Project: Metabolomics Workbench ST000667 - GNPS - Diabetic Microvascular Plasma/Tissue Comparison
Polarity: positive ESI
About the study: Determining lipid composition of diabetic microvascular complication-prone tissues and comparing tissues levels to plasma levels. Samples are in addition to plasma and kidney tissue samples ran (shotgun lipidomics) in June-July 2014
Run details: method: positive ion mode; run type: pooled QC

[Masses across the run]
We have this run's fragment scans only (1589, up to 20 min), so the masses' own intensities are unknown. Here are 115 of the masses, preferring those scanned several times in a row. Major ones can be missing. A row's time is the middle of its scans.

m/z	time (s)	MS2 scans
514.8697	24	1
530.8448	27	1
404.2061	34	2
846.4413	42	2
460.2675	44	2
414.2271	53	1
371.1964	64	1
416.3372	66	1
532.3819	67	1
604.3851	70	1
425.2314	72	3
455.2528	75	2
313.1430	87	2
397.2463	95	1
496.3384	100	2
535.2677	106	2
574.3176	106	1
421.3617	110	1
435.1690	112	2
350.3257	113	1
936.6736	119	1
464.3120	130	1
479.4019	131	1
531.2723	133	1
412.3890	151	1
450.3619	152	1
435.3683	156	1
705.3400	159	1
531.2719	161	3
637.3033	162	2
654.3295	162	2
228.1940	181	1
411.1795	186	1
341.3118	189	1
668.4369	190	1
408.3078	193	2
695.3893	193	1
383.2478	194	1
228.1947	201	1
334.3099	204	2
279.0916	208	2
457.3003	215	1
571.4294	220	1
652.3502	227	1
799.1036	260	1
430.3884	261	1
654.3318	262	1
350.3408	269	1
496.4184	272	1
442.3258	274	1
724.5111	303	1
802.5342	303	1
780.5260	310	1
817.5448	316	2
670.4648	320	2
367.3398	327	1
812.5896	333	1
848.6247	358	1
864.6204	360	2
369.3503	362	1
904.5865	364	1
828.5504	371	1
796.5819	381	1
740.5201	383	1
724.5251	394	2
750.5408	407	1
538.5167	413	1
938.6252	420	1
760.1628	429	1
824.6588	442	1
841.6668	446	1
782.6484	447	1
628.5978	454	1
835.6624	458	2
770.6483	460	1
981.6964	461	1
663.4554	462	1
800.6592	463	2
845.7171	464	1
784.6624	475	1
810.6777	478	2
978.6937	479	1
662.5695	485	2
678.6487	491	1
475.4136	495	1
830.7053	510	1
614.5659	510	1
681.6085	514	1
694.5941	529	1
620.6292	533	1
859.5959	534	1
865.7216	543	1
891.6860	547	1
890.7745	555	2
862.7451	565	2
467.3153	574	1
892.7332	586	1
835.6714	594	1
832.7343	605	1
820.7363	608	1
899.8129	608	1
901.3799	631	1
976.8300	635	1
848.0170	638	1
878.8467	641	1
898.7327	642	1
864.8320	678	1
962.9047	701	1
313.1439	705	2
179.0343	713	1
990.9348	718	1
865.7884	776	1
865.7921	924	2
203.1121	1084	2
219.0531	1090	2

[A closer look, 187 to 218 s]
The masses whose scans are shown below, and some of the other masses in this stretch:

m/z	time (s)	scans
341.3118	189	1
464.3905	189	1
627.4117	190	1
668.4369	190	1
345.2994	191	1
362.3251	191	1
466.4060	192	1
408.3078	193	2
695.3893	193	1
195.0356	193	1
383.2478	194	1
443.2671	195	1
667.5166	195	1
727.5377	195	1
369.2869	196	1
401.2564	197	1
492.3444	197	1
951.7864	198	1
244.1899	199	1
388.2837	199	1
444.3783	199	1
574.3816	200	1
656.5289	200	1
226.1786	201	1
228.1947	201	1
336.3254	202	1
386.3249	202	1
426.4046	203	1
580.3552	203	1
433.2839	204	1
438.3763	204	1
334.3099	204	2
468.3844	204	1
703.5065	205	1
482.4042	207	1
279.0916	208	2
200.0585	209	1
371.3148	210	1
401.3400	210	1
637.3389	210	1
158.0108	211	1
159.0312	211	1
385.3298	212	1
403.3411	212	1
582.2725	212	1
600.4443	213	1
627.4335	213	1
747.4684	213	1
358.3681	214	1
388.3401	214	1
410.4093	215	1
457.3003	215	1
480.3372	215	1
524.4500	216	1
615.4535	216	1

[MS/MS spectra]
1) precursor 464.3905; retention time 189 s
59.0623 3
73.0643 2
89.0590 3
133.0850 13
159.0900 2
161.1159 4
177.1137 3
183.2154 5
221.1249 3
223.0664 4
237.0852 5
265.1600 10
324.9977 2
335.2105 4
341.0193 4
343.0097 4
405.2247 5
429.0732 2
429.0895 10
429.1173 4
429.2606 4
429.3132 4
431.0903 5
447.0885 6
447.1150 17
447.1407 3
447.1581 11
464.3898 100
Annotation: By mass alone: 89.0590 C4H9O2+. Often a marker: 89.0590 (polyethylene glycol unit); isomers are possible. No confident formula. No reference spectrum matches.

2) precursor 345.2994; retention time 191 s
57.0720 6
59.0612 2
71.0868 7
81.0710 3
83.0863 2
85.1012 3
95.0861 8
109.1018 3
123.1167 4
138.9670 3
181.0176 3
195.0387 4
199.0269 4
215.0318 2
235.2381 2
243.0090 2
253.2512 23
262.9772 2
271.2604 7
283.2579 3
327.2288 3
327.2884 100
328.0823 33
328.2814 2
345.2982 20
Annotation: Ion C20H41O4+, likely [M+H]+ of C20H40O4; structure open. A better scan would help confirm this. Confidence 0.73.
Annotated peaks: 345.2982 C20H41O4+ precursor; 327.2884 C20H39O3+ loss of H2O; 253.2512 C17H33O+ loss of C3H8O3; 123.1167 C9H15+; 95.0861 C7H11+

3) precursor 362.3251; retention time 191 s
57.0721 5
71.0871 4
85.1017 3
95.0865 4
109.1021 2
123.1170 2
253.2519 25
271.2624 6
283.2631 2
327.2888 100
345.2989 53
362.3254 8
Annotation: Comes out with scan 2, and together they fit one molecule, C20H40O4, as [M+H]+ there and [M+NH4]+ here. Probably MG 17:0, C20H40O4, as [M+NH4]+. Confidence 0.83.
Annotated peaks: 362.3254 C20H44NO4+ precursor; 345.2989 C20H41O4+ loss of NH3; 327.2888 C20H39O3+ loss of H2O + NH3; 271.2624 C17H35O2+ loss of C3H9NO2; 253.2519 C17H33O+

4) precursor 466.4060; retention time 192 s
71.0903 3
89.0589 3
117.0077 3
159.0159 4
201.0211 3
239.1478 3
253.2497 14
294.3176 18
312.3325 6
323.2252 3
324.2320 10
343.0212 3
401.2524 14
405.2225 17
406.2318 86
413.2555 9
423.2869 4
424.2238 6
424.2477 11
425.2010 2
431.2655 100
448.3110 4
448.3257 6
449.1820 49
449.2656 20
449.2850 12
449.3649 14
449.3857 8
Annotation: Tentative composition C25H56NO6+. A better scan would help confirm this. Much of the strong signal is not assigned to this ion.

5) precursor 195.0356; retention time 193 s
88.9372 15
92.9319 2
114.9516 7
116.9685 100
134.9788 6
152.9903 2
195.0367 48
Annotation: Likely inorganic or metal-containing ion. Confidence 0.80.

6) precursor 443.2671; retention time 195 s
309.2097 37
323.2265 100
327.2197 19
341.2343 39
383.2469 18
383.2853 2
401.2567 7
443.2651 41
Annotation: Precursor loses C2H4O2 to 383.2469. Tentative formulas, best first: C20H45O6P2+, score 0.21. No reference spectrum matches.

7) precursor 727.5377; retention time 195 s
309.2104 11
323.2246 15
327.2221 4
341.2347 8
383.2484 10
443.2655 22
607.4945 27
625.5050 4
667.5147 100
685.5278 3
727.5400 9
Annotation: Tentative formulas, best first: C40H76N2O7P+, score 0.08. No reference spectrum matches.

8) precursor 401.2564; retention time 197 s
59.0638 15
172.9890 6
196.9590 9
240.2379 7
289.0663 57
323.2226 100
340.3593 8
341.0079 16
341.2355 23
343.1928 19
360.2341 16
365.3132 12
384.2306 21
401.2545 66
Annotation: Precursor loses NH3 to 384.2306, C2H4O2 to 341.2355. No confident formula. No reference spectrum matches.

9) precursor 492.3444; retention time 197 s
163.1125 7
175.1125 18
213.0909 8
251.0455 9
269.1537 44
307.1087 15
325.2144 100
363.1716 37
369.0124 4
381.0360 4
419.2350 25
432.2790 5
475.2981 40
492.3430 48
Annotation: Tentative composition C32H46NO3+. Confidence 0.53.
Annotated peaks: 492.3430 C32H46NO3+ precursor; 325.2144 C22H29O2+; 269.1537 C18H21O2+; 213.0909 C14H13O2+; 175.1125 C12H15O+; 163.1125 C11H15O+
Chance of each structure for C32H42O3 [M+NH4]+: 1-[1,1-bis(4-butoxyphenyl)ethyl]-4-butoxybenzene, CCCCOc1ccc(C(C)(c2ccc(OCCCC)cc2)c2ccc(OCCCC)cc2)cc1, p=0.13; none of these, p=0.87

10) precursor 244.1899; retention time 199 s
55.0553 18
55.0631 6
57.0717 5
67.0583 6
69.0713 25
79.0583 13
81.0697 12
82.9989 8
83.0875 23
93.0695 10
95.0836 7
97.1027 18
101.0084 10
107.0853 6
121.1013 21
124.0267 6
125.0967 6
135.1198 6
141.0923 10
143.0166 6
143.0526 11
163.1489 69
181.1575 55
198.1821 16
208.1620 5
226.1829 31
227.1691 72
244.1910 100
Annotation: The ion is C13H26NO3+. A better scan would help confirm this.

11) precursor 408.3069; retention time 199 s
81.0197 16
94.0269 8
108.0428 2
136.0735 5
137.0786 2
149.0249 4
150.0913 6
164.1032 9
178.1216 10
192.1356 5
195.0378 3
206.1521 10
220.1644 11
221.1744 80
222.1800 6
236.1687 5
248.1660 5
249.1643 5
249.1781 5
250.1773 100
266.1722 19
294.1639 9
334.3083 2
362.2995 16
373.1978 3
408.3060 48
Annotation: Tentative composition C22H43NNaO4+. This ion alone may not settle the call. Confidence 0.77.
Annotated peaks: 408.3060 C22H43NNaO4+ precursor; 266.1722 C13H25NNaO3+; 250.1773 C13H25NNaO2+; 221.1744 C11H25O4+; 206.1521 C11H21NNaO+; 192.1356 C10H19NNaO+; 178.1216 C11H16NO+; 164.1032 C8H15NNaO+; 150.0913 C9H12NO+; 136.0735 C6H11NNaO+; 94.0269 C3H5NNaO+; 81.0197 C4H3NO+•

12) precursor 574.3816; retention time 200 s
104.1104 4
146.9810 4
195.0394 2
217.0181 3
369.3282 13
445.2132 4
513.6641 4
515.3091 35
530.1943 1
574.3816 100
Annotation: Ion C28H58NNaO7P+, likely [M+Na]+ of C28H58NO7P; structure open. Confidence 0.79. Class: Glycerophospholipids.
Annotated peaks: 574.3816 C28H58NNaO7P+ precursor; 515.3091 C25H49NaO7P+ loss of C3H9N; 195.0394 C4H13NaO5P+; 146.9810 C2H5NaO4P+

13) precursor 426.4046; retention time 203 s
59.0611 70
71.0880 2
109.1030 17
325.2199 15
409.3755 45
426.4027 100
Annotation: Tentative formulas, best first: C25H52N3O2+, score 0.60. Top candidate: [M+H]+ of C25H51N3O2. Under C25H52N3O2+: peaks explained: 409.3755 C25H49N2O2+, 59.0611 C2H7N2+. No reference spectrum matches.

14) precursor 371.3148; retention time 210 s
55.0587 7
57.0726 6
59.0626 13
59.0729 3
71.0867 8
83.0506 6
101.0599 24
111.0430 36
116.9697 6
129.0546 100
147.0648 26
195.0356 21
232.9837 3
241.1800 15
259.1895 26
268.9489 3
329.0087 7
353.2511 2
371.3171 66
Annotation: [M+H]+ of Di(2-ethylhexyl) adipate (C22H42O4); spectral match. CCCCC(CC)COC(=O)CCCCC(=O)OCC(CC)CCCC.
Annotated peaks: 371.3171 C22H43O4+ precursor; 259.1895 C14H27O4+; 241.1800 C14H25O3+; 147.0648 C6H11O4+; 129.0546 C6H9O3+; 111.0430 C6H7O2+; 101.0599 C5H9O2+

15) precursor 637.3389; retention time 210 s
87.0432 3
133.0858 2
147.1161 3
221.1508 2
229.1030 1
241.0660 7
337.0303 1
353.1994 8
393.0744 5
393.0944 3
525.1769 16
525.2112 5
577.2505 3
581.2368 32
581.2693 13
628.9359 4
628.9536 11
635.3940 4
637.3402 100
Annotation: By mass alone: 147.1161 C11H15+, 87.0432 C4H7O2+. No confident formula. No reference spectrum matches.

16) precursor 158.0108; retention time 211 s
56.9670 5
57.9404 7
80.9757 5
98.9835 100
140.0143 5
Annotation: Likely inorganic or metal-containing ion. Confidence 0.80.

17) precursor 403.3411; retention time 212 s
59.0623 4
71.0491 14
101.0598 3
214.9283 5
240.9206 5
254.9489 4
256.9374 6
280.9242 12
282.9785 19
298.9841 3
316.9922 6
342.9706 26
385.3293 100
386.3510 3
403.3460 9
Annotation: Tentative formulas, best first: C23H47O5+, score 0.82. Top candidate: [M+H]+ of C23H46O5. Under C23H47O5+: fragment formulas: 385.3293 C23H45O4+, 71.0491 C4H7O+. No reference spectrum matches.

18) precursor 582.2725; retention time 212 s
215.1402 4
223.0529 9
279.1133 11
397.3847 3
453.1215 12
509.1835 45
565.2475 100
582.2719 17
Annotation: Tentative composition C29H46NO7P2+. Confidence 0.59.
Annotated peaks: 582.2719 C29H46NO7P2+ precursor; 565.2475 C29H43O7P2+ loss of NH3; 509.1835 C25H35O7P2+ loss of C4H11N; 453.1215 C21H27O7P2+

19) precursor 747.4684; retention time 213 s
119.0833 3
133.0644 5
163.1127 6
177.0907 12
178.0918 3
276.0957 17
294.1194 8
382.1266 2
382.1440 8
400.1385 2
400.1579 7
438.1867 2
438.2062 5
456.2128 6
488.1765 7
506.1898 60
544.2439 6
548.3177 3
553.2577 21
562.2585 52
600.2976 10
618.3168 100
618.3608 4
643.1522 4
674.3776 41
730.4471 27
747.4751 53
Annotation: Precursor loses NH3 to 730.4471. By mass alone: 163.1127 C11H15O+. No confident formula. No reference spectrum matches.

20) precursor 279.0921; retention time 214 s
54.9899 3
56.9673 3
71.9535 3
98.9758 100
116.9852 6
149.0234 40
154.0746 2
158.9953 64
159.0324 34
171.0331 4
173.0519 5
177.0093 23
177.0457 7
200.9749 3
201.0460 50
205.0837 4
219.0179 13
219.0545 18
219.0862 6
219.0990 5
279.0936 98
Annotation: The ion is C18H16OP+. Much of the strong signal is not assigned to this ion.

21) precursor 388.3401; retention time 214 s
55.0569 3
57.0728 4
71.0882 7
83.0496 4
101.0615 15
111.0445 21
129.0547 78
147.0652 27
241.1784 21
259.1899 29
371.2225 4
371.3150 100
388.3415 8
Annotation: Comes out with scan 14, and the two masses fit one molecule, C22H42O4, as [M+H]+ there and [M+NH4]+ here. So this ion is probably C22H46NO4+.
Annotated peaks: 388.3415 C22H46NO4+ precursor; 371.3150 C22H43O4+ loss of NH3; 259.1899 C14H27O4+; 147.0652 C6H11O4+; 129.0547 C6H9O3+; 111.0445 C6H7O2+

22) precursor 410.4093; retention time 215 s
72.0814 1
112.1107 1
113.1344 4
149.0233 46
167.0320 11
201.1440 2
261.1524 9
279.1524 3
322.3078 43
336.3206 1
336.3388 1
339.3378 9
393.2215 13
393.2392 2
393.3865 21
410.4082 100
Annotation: Ion C25H52N3O+, likely [M+H]+ of C25H51N3O; structure open.

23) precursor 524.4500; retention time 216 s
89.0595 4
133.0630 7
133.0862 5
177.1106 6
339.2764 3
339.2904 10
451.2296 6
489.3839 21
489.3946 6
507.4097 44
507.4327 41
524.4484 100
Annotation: Tentative composition C28H62NO7+.

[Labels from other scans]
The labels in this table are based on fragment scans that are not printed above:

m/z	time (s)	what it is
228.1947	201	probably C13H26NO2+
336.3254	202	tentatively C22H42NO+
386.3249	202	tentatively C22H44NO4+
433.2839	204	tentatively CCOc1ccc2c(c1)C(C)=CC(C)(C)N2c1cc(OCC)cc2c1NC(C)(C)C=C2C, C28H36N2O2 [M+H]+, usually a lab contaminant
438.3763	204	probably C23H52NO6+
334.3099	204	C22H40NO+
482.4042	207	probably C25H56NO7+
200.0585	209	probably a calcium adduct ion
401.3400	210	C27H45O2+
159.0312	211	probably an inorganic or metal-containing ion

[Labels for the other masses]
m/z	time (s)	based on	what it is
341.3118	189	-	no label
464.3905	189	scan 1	no label
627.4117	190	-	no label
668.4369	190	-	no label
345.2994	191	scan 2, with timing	probably [M+H]+ of the molecule that gives 362.3251 (likely MG 17:0)
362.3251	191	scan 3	likely MG 17:0, C20H40O4 [M+NH4]+
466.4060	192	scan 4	tentatively C25H56NO6+ (the spectrum may be mixed)
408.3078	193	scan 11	tentatively C22H43NNaO4+
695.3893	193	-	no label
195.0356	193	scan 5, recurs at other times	probably an inorganic or metal-containing ion (perhaps background, or a peak's tail)
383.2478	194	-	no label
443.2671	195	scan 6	no label
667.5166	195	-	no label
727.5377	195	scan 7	no label
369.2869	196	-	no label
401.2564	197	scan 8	no label
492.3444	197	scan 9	tentatively C32H46NO3+
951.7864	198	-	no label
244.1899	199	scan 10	probably C13H26NO3+
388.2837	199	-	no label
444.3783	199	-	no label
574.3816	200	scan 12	probably C28H58NO7P [M+Na]+
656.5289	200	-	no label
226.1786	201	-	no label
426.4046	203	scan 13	no label
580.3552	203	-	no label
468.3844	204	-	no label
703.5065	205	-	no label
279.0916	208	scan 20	probably C18H16OP+ (the spectrum may be mixed)
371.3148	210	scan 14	putatively Di(2-ethylhexyl) adipate, C22H42O4 [M+H]+, usually a lab contaminant
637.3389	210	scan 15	no label
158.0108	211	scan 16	probably an inorganic or metal-containing ion
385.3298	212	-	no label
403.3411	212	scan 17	no label
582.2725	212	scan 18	tentatively C29H46NO7P2+
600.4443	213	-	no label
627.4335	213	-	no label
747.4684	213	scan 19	no label
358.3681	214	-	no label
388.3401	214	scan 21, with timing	probably [M+NH4]+ of the molecule that gives 371.3148 (putatively Di(2-ethylhexyl) adipate), usually a lab contaminant
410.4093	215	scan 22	probably C25H51N3O [M+H]+
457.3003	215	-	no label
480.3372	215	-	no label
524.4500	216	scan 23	tentatively C28H62NO7+
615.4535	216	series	probably an ethoxylated polymer, in a series 44.026 Da apart in neutral mass

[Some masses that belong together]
- At 191 s, 2 masses probably come from one molecule, likely MG 17:0 (C20H40O4): 362.3251 [M+NH4]+ and 345.2994 [M+H]+.
- At 210 s, 2 masses probably come from one molecule, putatively Di(2-ethylhexyl) adipate (C22H42O4), usually a lab contaminant: 371.3148 [M+H]+ and 388.3401 [M+NH4]+.